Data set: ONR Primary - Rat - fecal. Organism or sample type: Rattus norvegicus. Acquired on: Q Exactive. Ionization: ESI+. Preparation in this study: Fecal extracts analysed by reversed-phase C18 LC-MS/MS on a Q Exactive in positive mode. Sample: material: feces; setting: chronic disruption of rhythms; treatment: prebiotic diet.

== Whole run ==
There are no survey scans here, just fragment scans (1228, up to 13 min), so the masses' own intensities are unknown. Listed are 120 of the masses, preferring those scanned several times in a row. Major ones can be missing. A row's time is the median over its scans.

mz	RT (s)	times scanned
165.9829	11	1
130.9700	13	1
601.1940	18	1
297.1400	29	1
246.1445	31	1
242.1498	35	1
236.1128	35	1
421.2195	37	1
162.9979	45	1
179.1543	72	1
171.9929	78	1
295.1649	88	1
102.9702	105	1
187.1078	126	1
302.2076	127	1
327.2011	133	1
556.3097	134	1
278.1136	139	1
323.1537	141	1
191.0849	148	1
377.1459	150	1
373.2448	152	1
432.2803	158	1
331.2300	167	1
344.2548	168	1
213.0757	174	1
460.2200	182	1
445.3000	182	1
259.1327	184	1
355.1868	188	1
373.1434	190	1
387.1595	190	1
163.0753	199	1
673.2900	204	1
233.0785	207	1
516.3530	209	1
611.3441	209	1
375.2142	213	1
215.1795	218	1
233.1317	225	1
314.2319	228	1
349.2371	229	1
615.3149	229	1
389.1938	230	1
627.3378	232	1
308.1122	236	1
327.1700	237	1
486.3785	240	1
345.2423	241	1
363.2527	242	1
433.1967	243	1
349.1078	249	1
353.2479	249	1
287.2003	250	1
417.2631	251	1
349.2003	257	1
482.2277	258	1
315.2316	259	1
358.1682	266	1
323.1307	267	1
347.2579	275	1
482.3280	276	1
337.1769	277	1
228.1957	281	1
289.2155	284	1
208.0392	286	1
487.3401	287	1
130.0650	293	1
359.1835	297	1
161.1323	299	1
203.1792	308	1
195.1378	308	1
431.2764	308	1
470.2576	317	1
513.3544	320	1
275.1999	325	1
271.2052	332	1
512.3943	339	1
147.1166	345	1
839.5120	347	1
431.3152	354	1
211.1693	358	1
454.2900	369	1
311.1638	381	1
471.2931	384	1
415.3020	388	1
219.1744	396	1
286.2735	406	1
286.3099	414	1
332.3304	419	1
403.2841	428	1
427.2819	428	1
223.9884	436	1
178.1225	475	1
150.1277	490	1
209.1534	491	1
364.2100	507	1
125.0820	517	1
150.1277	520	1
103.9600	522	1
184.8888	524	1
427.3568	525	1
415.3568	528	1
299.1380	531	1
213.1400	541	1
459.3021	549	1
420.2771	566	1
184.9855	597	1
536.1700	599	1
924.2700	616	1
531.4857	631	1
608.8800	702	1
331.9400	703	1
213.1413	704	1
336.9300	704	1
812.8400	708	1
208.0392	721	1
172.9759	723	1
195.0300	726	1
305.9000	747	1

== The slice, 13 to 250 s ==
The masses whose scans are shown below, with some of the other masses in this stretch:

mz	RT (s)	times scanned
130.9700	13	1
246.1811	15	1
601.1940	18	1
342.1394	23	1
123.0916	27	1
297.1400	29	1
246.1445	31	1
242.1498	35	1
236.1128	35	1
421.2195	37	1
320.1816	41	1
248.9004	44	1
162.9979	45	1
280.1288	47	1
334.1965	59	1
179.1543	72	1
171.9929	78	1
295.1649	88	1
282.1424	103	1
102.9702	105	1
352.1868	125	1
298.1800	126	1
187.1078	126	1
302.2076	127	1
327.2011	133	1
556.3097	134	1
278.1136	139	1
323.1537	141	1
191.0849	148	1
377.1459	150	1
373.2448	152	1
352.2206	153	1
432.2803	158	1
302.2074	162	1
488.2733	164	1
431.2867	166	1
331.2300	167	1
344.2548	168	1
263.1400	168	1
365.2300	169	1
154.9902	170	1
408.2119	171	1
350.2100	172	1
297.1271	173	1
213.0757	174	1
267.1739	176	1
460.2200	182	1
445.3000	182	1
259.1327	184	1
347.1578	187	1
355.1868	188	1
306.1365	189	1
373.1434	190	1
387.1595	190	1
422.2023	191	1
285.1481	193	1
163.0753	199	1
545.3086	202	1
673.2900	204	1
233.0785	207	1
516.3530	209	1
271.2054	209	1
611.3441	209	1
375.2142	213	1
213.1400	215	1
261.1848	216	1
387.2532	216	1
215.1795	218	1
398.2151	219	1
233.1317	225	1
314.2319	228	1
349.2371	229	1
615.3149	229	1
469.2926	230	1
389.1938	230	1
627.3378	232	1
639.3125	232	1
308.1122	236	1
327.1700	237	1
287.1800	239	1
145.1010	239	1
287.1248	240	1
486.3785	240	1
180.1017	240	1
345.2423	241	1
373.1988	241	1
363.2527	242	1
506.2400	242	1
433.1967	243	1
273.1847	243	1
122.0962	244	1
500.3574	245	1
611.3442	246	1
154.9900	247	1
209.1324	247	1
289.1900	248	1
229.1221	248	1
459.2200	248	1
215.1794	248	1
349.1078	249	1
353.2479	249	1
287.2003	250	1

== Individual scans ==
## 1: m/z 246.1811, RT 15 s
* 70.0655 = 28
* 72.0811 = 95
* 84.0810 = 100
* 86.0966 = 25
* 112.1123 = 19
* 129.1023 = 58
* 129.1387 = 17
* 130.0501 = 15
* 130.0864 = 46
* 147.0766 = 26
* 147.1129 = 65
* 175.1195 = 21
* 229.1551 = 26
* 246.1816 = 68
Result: Tentatively Valyllysine, CC(C)C(N)C(=O)NC(CCCCN)C(=O)O or a related isomer (C11H23N3O3, [M+H]+). Estimated probability 0.56. Likely class: Carboxylic acids and derivatives.
Peak assignments: m/z 70.0655 C4H8N+ | m/z 72.0811 C4H10N+ | m/z 84.0810 C5H10N+ | m/z 86.0966 C5H12N+ | m/z 112.1123 C7H14N+ | m/z 129.1023 C6H13N2O+ | m/z 129.1387 C7H17N2+ | m/z 130.0501 C5H8NO3+ | m/z 130.0864 C6H12NO2+ | m/z 147.0766 C5H11N2O3+ | m/z 147.1129 C6H15N2O2+ | m/z 229.1551 C11H21N2O3+ | m/z 246.1816 precursor

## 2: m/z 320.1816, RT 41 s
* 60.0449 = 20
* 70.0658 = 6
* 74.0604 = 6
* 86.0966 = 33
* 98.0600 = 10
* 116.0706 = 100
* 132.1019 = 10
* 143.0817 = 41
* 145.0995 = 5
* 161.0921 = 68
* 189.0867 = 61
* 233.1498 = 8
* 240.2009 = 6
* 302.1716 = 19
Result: Likely formula C13H25N3O6 ([M+H]+, ion C13H26N3O6+). Estimated probability 0.97.
Peak assignments: m/z 60.0449 C2H6NO+ | m/z 70.0658 C4H8N+ | m/z 74.0604 C3H8NO+ | m/z 86.0966 C5H12N+ | m/z 98.0600 C5H8NO+ | m/z 116.0706 C5H10NO2+ | m/z 132.1019 C6H14NO2+ | m/z 143.0817 C6H11N2O2+ | m/z 161.0921 C6H13N2O3+ | m/z 189.0867 C7H13N2O4+ | m/z 233.1498 C10H21N2O4+ | m/z 302.1716 C13H24N3O5+
Possible structures for C13H25N3O6 [M+H]+ (probability): Ser-Thr-Ile, CCC(C)C(NC(=O)C(NC(=O)C(N)CO)C(C)O)C(=O)O: 0.10 | Ser-Thr-Leu, CC(C)CC(NC(=O)C(NC(=O)C(N)CO)C(C)O)C(=O)O: 0.10 | something else: 0.80

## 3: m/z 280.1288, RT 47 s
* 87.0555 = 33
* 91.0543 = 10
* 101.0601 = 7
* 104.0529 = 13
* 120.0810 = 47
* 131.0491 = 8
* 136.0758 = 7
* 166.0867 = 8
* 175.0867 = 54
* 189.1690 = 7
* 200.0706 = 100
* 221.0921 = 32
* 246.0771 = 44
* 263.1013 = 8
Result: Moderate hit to asparaginyl-phenylalanine, NC(=O)CC(N)C(=O)NC(Cc1ccccc1)C(=O)O; C13H17N3O4 as [M+H]+. The formula is firmer than the structure.
Peak assignments: m/z 87.0555 C3H7N2O+ | m/z 91.0543 C7H7+ | m/z 120.0810 C8H10N+ | m/z 131.0491 C9H7O+ | m/z 166.0867 C9H12NO2+ | m/z 175.0867 C10H11N2O+ | m/z 200.0706 C12H10NO2+ | m/z 221.0921 C11H13N2O3+

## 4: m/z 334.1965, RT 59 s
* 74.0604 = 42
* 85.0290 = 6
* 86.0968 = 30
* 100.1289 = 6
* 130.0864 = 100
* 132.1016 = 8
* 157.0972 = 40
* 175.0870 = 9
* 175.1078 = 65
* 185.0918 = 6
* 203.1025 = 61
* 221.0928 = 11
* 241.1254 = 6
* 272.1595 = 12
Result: Tentatively Thr-Thr-Leu, CC(C)CC(NC(=O)C(NC(=O)C(N)C(C)O)C(C)O)C(=O)O or a related isomer (C14H27N3O6, [M+H]+). Estimated probability 0.51.
Peak assignments: m/z 74.0604 C3H8NO+ | m/z 85.0290 C4H5O2+ | m/z 86.0968 C5H12N+ | m/z 130.0864 C6H12NO2+ | m/z 132.1016 C6H14NO2+ | m/z 157.0972 C7H13N2O2+ | m/z 175.0870 C10H11N2O+ | m/z 175.1078 C7H15N2O3+ | m/z 185.0918 C8H13N2O3+ | m/z 203.1025 C8H15N2O4+ | m/z 221.0928 C11H13N2O3+ | m/z 272.1595 C12H22N3O4+
Possible structures for C14H27N3O6 [M+H]+ (probability): Thr-Thr-Leu, CC(C)CC(NC(=O)C(NC(=O)C(N)C(C)O)C(C)O)C(=O)O: 0.15 | Thr-Thr-Ile, CCC(C)C(NC(=O)C(NC(=O)C(N)C(C)O)C(C)O)C(=O)O: 0.11 | something else: 0.74

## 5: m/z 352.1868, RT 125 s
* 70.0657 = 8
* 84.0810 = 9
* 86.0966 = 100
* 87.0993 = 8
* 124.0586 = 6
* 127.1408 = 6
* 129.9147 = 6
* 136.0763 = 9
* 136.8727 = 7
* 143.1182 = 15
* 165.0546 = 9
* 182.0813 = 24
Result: Likely formula C17H25N3O5 ([M+H]+, ion C17H26N3O5+). Estimated probability 0.97.
Peak assignments: m/z 70.0657 C4H8N+ | m/z 84.0810 C5H10N+ | m/z 86.0966 C5H12N+ | m/z 136.0763 C8H10NO+ | m/z 143.1182 C7H15N2O+ | m/z 165.0546 C9H9O3+ | m/z 182.0813 C9H12NO3+
Possible structures for C17H25N3O5 [M+H]+ (probability): Ile-Gly-Tyr, CCC(C)C(N)C(=O)NCC(=O)NC(Cc1ccc(O)cc1)C(=O)O: 0.47 | Gly-Leu-Tyr, CC(C)CC(NC(=O)CN)C(=O)NC(Cc1ccc(O)cc1)C(=O)O: 0.05 | Leu-Gly-Tyr, CC(C)CC(N)C(=O)NCC(=O)NC(Cc1ccc(O)cc1)C(=O)O: 0.03 | something else: 0.45

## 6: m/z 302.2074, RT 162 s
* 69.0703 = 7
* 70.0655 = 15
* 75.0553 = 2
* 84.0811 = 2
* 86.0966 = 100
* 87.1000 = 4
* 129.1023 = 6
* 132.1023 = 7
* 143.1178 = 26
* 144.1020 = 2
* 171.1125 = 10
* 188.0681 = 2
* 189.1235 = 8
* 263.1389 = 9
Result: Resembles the [M+H]+ spectrum of Leucylvaline (CC(C)CC(N)C(=O)NC(C(=O)O)C(C)C, m/z 231.1703); the precursor differs by +C3H5NO. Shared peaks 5, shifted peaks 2. Likely C14H27N3O4, observed as [M+H]+. The scaffold is a hypothesis.
Peak assignments: m/z 69.0703 C5H9+ | m/z 70.0655 C4H8N+ | m/z 86.0966 C5H12N+ | m/z 132.1023 C6H14NO2+ | m/z 143.1178 C7H15N2O+ | m/z 189.1235 C8H17N2O3+

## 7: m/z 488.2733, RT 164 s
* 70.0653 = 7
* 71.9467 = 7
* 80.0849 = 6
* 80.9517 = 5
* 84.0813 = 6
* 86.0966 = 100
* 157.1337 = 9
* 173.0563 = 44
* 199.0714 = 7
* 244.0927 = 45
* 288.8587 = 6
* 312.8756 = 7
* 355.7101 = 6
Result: Likely formula C21H37N5O8 ([M+H]+, ion C21H38N5O8+). Estimated probability 0.83.
Peak assignments: m/z 70.0653 C4H8N+ | m/z 84.0813 C5H10N+ | m/z 86.0966 C5H12N+ | m/z 157.1337 C8H17N2O+ | m/z 173.0563 C6H9N2O4+ | m/z 199.0714 C8H11N2O4+ | m/z 244.0927 C9H14N3O5+

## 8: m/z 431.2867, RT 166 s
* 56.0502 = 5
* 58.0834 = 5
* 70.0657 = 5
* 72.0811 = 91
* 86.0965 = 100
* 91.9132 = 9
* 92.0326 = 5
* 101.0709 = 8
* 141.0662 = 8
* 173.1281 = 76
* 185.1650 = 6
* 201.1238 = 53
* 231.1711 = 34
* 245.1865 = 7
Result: Likely formula C20H38N4O6 ([M+H]+, ion C20H39N4O6+). Estimated probability 0.97.
Peak assignments: m/z 56.0502 C3H6N+ | m/z 70.0657 C4H8N+ | m/z 72.0811 C4H10N+ | m/z 86.0965 C5H12N+ | m/z 101.0709 C4H9N2O+ | m/z 141.0662 C6H9N2O2+ | m/z 173.1281 C8H17N2O2+ | m/z 185.1650 C10H21N2O+ | m/z 201.1238 C9H17N2O3+ | m/z 231.1711 C11H23N2O3+ | m/z 245.1865 C12H25N2O3+

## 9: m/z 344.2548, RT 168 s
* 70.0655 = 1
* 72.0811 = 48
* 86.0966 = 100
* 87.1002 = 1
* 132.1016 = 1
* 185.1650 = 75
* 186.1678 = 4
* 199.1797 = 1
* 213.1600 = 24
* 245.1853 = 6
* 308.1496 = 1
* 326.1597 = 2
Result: Likely formula C17H33N3O4 ([M+H]+, ion C17H34N3O4+). Estimated probability 0.99.
Peak assignments: m/z 72.0811 C4H10N+ | m/z 86.0966 C5H12N+ | m/z 185.1650 C10H21N2O+ | m/z 213.1600 C11H21N2O2+ | m/z 245.1853 C12H25N2O3+
Possible structures for C17H33N3O4 [M+H]+ (probability): Val-Ile-Ile, CCC(C)C(NC(=O)C(NC(=O)C(N)C(C)C)C(C)CC)C(=O)O: 0.06 | Val-Ile-Leu, CCC(C)C(NC(=O)C(N)C(C)C)C(=O)NC(CC(C)C)C(=O)O: 0.04 | Val-Leu-Ile, CCC(C)C(NC(=O)C(CC(C)C)NC(=O)C(N)C(C)C)C(=O)O: 0.03 | something else: 0.87

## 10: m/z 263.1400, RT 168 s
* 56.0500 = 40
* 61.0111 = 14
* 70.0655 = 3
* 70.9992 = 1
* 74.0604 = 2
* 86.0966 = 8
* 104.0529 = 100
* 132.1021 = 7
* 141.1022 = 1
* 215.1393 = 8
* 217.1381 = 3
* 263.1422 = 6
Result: Small ions: 86.0966 C5H12N+, 56.0500 C3H6N+.

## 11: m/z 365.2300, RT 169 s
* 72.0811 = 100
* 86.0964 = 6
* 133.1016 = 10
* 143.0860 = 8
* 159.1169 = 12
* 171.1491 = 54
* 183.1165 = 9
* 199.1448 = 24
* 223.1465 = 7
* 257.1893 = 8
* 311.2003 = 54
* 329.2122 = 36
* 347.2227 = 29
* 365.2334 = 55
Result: Best ion formula, uncertain: C21H33O5+. A better scan would help confirm this.

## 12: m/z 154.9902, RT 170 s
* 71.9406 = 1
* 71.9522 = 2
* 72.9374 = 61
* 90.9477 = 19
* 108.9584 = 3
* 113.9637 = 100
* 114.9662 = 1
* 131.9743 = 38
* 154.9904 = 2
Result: Reads as inorganic or metal-containing ion. Estimated probability 0.80.

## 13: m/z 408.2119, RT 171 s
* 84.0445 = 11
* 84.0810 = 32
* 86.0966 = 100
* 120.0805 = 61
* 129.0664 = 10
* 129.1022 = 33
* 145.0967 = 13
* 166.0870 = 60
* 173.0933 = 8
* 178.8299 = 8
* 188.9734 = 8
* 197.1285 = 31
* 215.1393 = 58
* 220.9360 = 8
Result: Tentatively Glu-Leu-Phe, CC(C)CC(NC(=O)C(N)CCC(=O)O)C(=O)NC(Cc1ccccc1)C(=O)O or a related isomer (C20H29N3O6, [M+H]+). Estimated probability 0.52. Likely class: Polypeptides.
Peak assignments: m/z 84.0445 C4H6NO+ | m/z 84.0810 C5H10N+ | m/z 86.0966 C5H12N+ | m/z 120.0805 C8H10N+ | m/z 129.0664 C5H9N2O2+ | m/z 129.1022 C6H13N2O+ | m/z 145.0967 C6H13N2O2+ | m/z 166.0870 C9H12NO2+ | m/z 197.1285 C10H17N2O2+ | m/z 215.1393 C10H19N2O3+
Possible structures for C20H29N3O6 [M+H]+ (probability): Glu-Leu-Phe, CC(C)CC(NC(=O)C(N)CCC(=O)O)C(=O)NC(Cc1ccccc1)C(=O)O: 0.09 | Glu-Ile-Phe, CCC(C)C(NC(=O)C(N)CCC(=O)O)C(=O)NC(Cc1ccccc1)C(=O)O: 0.07 | something else: 0.84

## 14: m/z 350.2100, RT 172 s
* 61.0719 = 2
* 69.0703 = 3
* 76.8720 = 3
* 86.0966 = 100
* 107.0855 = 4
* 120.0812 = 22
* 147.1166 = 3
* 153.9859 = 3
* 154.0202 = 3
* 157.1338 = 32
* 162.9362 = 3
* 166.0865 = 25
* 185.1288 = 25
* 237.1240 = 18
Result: Small ions: 157.1338 C8H17N2O+, 120.0812 C8H10N+, 86.0966 C5H12N+.

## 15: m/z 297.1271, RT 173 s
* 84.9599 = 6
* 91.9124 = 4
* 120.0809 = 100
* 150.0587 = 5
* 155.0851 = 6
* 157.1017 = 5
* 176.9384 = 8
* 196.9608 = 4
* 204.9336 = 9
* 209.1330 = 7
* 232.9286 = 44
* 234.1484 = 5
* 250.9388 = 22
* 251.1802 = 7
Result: [M+H]+ of C14H20N2O3S; probably H-Phe-Met-OH, CSCCC(NC(=O)C(N)Cc1ccccc1)C(=O)O or a near isomer. Estimated probability 0.71.
Peak assignments: m/z 120.0809 C8H10N+ | m/z 150.0587 C5H12NO2S+ | m/z 155.0851 C12H11+ | m/z 157.1017 C12H13+ | m/z 234.1484 C14H20NO2+

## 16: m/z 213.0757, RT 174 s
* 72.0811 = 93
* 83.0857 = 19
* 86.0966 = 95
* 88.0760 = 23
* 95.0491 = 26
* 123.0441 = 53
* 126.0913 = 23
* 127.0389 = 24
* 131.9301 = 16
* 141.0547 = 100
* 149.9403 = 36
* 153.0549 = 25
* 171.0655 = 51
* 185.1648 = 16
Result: Precursor loses C2H2O to 171.0655, C2H4O2 to 153.0549. Small ions: 153.0549 C8H9O3+, 141.0547 C7H9O3+, 127.0389 C6H7O3+, 123.0441 C7H7O2+, 95.0491 C6H7O+, 83.0857 C6H11+.

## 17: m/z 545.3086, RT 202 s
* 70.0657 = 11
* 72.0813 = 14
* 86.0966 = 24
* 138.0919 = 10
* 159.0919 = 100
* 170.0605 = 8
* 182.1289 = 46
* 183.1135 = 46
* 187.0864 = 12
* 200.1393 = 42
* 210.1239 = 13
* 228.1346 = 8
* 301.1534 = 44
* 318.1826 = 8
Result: Likely formula C27H40N6O6 ([M+H]+, ion C27H41N6O6+). Estimated probability 0.98.
Peak assignments: m/z 70.0657 C4H8N+ | m/z 72.0813 C4H10N+ | m/z 86.0966 C5H12N+ | m/z 138.0919 C8H12NO+ | m/z 159.0919 C10H11N2+ | m/z 170.0605 C11H8NO+ | m/z 182.1289 C9H16N3O+ | m/z 183.1135 C9H15N2O2+ | m/z 187.0864 C11H11N2O+ | m/z 200.1393 C9H18N3O2+ | m/z 210.1239 C10H16N3O2+ | m/z 228.1346 C10H18N3O3+

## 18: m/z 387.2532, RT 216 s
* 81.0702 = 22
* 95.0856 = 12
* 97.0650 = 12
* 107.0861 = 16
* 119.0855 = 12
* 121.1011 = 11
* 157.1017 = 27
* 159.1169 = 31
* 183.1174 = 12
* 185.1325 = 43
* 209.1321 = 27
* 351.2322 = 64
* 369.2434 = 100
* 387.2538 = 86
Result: Level 3: related to the [M+H-H2O]+ ion of Gitoxigenin, CC12CCC(O)CC1CCC1C2CCC2(C)C(C3=CC(=O)OC3)C(O)CC12O, with +CH2 (+14.0157 Da). 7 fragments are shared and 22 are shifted. That gives C24H35O4+. The formula is firmer than the structure.
Peak assignments: m/z 81.0702 C6H9+ | m/z 95.0856 C7H11+ | m/z 107.0861 C8H11+ | m/z 119.0855 C9H11+ | m/z 121.1011 C9H13+ | m/z 157.1017 C12H13+ | m/z 159.1169 C12H15+ | m/z 183.1174 C14H15+ | m/z 185.1325 C14H17+ | m/z 209.1321 C16H17+ | m/z 351.2322 C24H31O2+ | m/z 369.2434 C24H33O3+ | m/z 387.2538 precursor

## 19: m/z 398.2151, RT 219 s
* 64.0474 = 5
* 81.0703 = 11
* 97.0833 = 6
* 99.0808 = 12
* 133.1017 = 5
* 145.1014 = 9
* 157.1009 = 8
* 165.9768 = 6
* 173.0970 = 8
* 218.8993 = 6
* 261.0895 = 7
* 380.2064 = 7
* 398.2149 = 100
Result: Formula only (level 4): C18H33NO7, [M+Na]+.
Peak assignments: m/z 81.0703 C6H9+ | m/z 99.0808 C6H11O+ | m/z 133.1017 C10H13+ | m/z 145.1014 C11H13+ | m/z 157.1009 C12H13+ | m/z 173.0970 C12H13O+ | m/z 380.2064 C18H31NNaO6+ | m/z 398.2149 precursor

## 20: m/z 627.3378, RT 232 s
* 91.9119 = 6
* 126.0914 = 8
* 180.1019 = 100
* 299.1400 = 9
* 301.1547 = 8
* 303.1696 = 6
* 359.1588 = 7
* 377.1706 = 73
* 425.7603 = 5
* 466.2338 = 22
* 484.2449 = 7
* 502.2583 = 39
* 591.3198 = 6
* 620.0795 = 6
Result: Likely formula C33H46N4O8 ([M+H]+, ion C33H47N4O8+). Estimated probability 0.94.
Peak assignments: m/z 126.0914 C7H12NO+ | m/z 180.1019 C10H14NO2+ | m/z 299.1400 C17H19N2O3+ | m/z 301.1547 C17H21N2O3+ | m/z 303.1696 C17H23N2O3+ | m/z 359.1588 C19H23N2O5+ | m/z 377.1706 C19H25N2O6+ | m/z 466.2338 C26H32N3O5+ | m/z 484.2449 C26H34N3O6+ | m/z 502.2583 C31H36NO5+ | m/z 591.3198 C33H43N4O6+

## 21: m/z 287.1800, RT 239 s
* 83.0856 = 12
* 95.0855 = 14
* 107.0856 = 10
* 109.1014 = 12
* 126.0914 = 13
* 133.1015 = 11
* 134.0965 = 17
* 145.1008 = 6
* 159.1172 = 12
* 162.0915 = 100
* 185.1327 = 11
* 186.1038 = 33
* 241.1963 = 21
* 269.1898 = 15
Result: Small ions: 126.0914 C7H12NO+, 109.1014 C8H13+, 107.0856 C8H11+, 95.0855 C7H11+, 83.0856 C6H11+.

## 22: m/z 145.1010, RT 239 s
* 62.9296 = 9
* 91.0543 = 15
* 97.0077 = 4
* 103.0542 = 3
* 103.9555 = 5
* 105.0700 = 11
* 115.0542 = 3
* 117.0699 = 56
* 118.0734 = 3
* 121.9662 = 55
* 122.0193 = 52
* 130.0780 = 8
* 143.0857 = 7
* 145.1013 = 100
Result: The ion is C11H13+.

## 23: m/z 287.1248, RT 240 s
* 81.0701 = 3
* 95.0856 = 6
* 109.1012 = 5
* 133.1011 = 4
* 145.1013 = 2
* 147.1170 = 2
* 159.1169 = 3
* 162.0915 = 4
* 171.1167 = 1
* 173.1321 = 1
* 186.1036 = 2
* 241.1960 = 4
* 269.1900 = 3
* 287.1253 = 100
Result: Likely formula C15H20O4 ([M+Na]+, ion C15H20NaO4+). Estimated probability 0.72.
Peak assignments: m/z 81.0701 C6H9+ | m/z 95.0856 C7H11+ | m/z 109.1012 C8H13+ | m/z 133.1011 C10H13+ | m/z 145.1013 C11H13+ | m/z 147.1170 C11H15+ | m/z 159.1169 C12H15+ | m/z 171.1167 C13H15+ | m/z 173.1321 C13H17+ | m/z 186.1036 C13H14O+• | m/z 287.1253 precursor

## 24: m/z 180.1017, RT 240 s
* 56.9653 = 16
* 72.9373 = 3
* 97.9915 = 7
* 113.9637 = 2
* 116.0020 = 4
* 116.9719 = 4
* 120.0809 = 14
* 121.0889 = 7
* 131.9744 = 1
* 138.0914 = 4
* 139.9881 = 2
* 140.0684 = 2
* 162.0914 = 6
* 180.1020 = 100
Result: The ion is C10H14NO2+.

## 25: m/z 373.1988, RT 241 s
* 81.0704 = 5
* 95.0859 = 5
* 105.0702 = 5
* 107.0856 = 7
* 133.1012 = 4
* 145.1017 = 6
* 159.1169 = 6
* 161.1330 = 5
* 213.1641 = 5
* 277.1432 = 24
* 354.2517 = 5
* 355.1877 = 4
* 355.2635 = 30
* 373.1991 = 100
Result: Likely formula C20H30O5 ([M+Na]+, ion C20H30NaO5+). Estimated probability 0.77.
Peak assignments: m/z 81.0704 C6H9+ | m/z 95.0859 C7H11+ | m/z 105.0702 C8H9+ | m/z 107.0856 C8H11+ | m/z 133.1012 C10H13+ | m/z 145.1017 C11H13+ | m/z 159.1169 C12H15+ | m/z 161.1330 C12H17+ | m/z 213.1641 C16H21+ | m/z 277.1432 C16H21O4+ | m/z 355.1877 C20H28NaO4+ | m/z 373.1991 precursor

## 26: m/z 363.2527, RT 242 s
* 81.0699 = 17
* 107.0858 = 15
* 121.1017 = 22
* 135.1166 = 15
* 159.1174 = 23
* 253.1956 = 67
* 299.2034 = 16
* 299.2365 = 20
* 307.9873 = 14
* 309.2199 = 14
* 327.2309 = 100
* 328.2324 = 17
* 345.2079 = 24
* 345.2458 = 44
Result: Likely formula C22H34O4 ([M+H]+, ion C22H35O4+). Estimated probability 0.71.
Peak assignments: m/z 81.0699 C6H9+ | m/z 107.0858 C8H11+ | m/z 121.1017 C9H13+ | m/z 135.1166 C10H15+ | m/z 159.1174 C12H15+ | m/z 253.1956 C19H25+ | m/z 299.2365 C21H31O+ | m/z 327.2309 C22H31O2+

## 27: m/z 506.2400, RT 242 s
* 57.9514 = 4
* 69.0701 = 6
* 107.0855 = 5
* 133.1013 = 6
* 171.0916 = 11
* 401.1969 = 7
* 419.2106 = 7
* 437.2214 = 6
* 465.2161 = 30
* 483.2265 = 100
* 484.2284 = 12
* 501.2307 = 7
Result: Small ions: 171.0916 C11H11N2+, 133.1013 C10H13+, 107.0855 C8H11+, 69.0701 C5H9+.

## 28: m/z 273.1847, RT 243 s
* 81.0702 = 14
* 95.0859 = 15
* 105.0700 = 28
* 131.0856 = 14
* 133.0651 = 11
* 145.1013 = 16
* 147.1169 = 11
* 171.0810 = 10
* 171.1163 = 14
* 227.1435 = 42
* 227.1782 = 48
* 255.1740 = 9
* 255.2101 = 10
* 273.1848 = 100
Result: The ion is C18H25O2+. Estimated probability 1.00.
Peak assignments: m/z 81.0702 C6H9+ | m/z 95.0859 C7H11+ | m/z 105.0700 C8H9+ | m/z 131.0856 C10H11+ | m/z 133.0651 C9H9O+ | m/z 145.1013 C11H13+ | m/z 147.1169 C11H15+ | m/z 171.0810 C12H11O+ | m/z 171.1163 C13H15+ | m/z 227.1435 C16H19O+ | m/z 255.1740 C18H23O+ | m/z 273.1848 precursor

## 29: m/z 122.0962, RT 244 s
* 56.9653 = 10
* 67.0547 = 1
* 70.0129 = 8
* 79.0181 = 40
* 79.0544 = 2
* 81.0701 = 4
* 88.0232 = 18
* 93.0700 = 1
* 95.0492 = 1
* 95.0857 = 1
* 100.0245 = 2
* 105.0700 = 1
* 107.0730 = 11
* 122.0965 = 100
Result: Likely formula C8H11N ([M+H]+, ion C8H12N+).

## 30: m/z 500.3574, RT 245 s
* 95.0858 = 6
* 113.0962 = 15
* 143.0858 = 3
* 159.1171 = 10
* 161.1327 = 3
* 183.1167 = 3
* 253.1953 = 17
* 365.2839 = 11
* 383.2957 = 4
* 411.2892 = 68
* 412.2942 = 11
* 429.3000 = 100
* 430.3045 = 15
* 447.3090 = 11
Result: Tentatively CC(CCC(=O)C(O)C(O)CO)C1CCC2C3C(O)CC4CC(O)CCC4(C)C3CC(O)C12C or a related isomer (C27H46O7, [M+NH4]+). Estimated probability 0.51.
Peak assignments: m/z 95.0858 C7H11+ | m/z 113.0962 C7H13O+ | m/z 159.1171 C12H15+ | m/z 253.1953 C19H25+ | m/z 365.2839 C26H37O+ | m/z 411.2892 C27H39O3+ | m/z 429.3000 C27H41O4+ | m/z 447.3090 C27H43O5+

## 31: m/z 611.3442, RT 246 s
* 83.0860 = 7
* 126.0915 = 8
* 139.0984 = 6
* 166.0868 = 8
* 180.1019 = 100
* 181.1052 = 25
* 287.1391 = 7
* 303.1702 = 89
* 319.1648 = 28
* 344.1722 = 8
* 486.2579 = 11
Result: Likely formula C33H46N4O7 ([M+H]+, ion C33H47N4O7+). A better scan would help confirm this. Estimated probability 0.82.
Peak assignments: m/z 83.0860 C6H11+ | m/z 126.0915 C7H12NO+ | m/z 139.0984 C6H11N4+ | m/z 166.0868 C9H12NO2+ | m/z 180.1019 C10H14NO2+ | m/z 287.1391 C16H19N2O3+ | m/z 303.1702 C17H23N2O3+ | m/z 319.1648 C17H23N2O4+ | m/z 344.1722 C16H26NO7+

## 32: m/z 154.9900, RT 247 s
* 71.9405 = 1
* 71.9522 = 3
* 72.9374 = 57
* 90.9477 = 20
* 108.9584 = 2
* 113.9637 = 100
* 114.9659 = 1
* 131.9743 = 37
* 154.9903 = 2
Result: Reads as inorganic or metal-containing ion. Estimated probability 0.80.

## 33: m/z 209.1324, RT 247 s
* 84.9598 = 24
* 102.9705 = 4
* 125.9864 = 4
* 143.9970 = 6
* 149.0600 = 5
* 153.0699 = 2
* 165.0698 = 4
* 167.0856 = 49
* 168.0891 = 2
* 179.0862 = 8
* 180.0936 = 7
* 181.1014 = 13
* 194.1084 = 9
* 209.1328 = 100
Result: Best ion formula, uncertain: C16H17+. Estimated probability 0.70.
Peak assignments: m/z 153.0699 C12H9+ | m/z 165.0698 C13H9+ | m/z 167.0856 C13H11+ | m/z 179.0862 C14H11+ | m/z 180.0936 C14H12+• | m/z 181.1014 C14H13+ | m/z 194.1084 C15H14+• | m/z 209.1328 precursor

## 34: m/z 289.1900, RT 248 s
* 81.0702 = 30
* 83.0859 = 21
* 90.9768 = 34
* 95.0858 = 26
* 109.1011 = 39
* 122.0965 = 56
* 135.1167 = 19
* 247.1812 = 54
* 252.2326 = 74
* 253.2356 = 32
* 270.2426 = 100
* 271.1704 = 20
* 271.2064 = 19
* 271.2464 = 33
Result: The ion is C17H25N2O2+. A better scan would help confirm this.

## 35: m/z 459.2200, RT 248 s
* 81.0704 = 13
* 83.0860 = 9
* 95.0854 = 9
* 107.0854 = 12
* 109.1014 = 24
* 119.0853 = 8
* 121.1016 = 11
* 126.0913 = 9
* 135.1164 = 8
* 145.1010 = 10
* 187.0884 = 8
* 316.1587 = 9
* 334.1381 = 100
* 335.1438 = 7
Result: Small ions: 145.1010 C11H13+, 135.1164 C10H15+, 126.0913 C7H12NO+, 121.1016 C9H13+, 119.0853 C9H11+, 109.1014 C8H13+, 107.0854 C8H11+, 95.0854 C7H11+, 83.0860 C6H11+, 81.0704 C6H9+.

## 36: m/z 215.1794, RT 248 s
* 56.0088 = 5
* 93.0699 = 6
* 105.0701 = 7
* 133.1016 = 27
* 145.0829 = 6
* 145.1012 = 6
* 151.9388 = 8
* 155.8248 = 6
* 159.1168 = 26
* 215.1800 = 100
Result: Best ion formula, uncertain: C16H23+. Estimated probability 0.90.
Peak assignments: m/z 93.0699 C7H9+ | m/z 105.0701 C8H9+ | m/z 133.1016 C10H13+ | m/z 145.1012 C11H13+ | m/z 159.1168 C12H15+ | m/z 215.1800 precursor

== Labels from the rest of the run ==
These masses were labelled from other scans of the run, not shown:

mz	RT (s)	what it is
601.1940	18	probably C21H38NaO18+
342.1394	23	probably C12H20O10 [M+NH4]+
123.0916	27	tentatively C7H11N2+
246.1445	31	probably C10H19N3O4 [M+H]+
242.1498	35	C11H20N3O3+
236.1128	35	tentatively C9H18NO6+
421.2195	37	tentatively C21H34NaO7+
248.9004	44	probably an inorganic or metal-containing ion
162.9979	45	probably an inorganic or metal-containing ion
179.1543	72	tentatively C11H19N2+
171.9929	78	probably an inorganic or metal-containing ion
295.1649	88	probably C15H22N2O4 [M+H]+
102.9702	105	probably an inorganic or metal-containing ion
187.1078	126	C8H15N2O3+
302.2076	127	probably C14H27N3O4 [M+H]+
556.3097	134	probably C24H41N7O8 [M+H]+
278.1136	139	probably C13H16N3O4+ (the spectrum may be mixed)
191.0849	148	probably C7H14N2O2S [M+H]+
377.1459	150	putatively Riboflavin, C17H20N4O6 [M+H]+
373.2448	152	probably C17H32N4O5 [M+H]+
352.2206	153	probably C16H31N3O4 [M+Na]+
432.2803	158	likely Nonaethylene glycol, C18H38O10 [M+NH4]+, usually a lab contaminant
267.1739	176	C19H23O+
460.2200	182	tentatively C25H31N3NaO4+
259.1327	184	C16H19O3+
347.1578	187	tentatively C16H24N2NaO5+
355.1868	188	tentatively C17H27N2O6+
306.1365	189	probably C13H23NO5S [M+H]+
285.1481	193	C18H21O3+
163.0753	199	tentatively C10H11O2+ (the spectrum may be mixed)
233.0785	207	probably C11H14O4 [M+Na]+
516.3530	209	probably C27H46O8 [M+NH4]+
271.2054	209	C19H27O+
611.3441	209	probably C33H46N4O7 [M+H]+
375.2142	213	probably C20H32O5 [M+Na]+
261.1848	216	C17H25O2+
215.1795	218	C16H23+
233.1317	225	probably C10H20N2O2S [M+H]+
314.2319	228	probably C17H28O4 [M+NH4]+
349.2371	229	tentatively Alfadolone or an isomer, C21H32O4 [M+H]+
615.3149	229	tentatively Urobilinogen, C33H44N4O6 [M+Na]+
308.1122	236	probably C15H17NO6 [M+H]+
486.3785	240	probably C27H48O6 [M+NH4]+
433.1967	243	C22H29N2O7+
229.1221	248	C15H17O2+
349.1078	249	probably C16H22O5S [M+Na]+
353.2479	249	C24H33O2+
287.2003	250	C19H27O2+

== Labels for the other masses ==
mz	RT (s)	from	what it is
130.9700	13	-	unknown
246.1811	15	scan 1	tentatively Valyllysine or an isomer, C11H23N3O3 [M+H]+
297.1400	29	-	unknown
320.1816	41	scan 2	probably C13H25N3O6 [M+H]+
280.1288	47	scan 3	tentatively asparaginyl-phenylalanine or an isomer, C13H17N3O4 [M+H]+
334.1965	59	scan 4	tentatively Thr-Thr-Leu or an isomer, C14H27N3O6 [M+H]+
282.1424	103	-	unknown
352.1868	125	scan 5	probably C17H25N3O5 [M+H]+
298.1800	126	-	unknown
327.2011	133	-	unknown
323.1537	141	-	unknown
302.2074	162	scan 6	probably C14H27N3O4 [M+H]+
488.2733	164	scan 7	probably C21H37N5O8 [M+H]+
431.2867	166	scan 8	probably C20H38N4O6 [M+H]+
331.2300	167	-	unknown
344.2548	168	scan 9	probably C17H33N3O4 [M+H]+
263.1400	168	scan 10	unknown
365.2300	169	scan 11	tentatively C21H33O5+
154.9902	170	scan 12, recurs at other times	probably an inorganic or metal-containing ion (perhaps background, or a peak's tail)
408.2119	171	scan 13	tentatively Glu-Leu-Phe or an isomer, C20H29N3O6 [M+H]+
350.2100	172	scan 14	unknown
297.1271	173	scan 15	likely H-Phe-Met-OH or an isomer, C14H20N2O3S [M+H]+
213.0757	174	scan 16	unknown
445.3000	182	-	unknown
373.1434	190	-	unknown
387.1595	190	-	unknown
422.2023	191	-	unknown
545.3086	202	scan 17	probably C27H40N6O6 [M+H]+
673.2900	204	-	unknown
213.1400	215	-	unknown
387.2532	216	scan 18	C24H35O4+
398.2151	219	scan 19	probably C18H33NO7 [M+Na]+
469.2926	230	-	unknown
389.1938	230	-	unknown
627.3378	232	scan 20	probably C33H46N4O8 [M+H]+
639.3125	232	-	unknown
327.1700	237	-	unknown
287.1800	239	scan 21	unknown
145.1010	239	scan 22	probably C11H13+
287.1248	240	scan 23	probably C15H20O4 [M+Na]+
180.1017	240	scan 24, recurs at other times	probably C10H14NO2+ (perhaps background, or a peak's tail)
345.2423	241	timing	probably [M+H-H2O]+ of the molecule that gives 363.2527 (C22H34O4)
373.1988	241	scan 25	probably C20H30O5 [M+Na]+
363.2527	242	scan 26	probably C22H34O4 [M+H]+
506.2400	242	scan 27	unknown
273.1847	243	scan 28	C18H25O2+
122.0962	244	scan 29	probably C8H11N [M+H]+
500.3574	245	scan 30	tentatively CC(CCC(=O)C(O)C(O)CO)C1CCC2C3C(O)CC4CC(O)CCC4(C)C3CC(O)C12C or an isomer, C27H46O7 [M+NH4]+
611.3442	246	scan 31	probably C33H46N4O7 [M+H]+
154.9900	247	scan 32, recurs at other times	probably an inorganic or metal-containing ion (perhaps background, or a peak's tail)
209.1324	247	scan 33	tentatively C16H17+
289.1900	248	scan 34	probably C17H25N2O2+
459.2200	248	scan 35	unknown
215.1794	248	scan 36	tentatively C16H23+

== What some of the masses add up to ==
- At 242 s, 2 masses probably come from one molecule, C22H34O4: 363.2527 [M+H]+ and 345.2423 [M+H-H2O]+.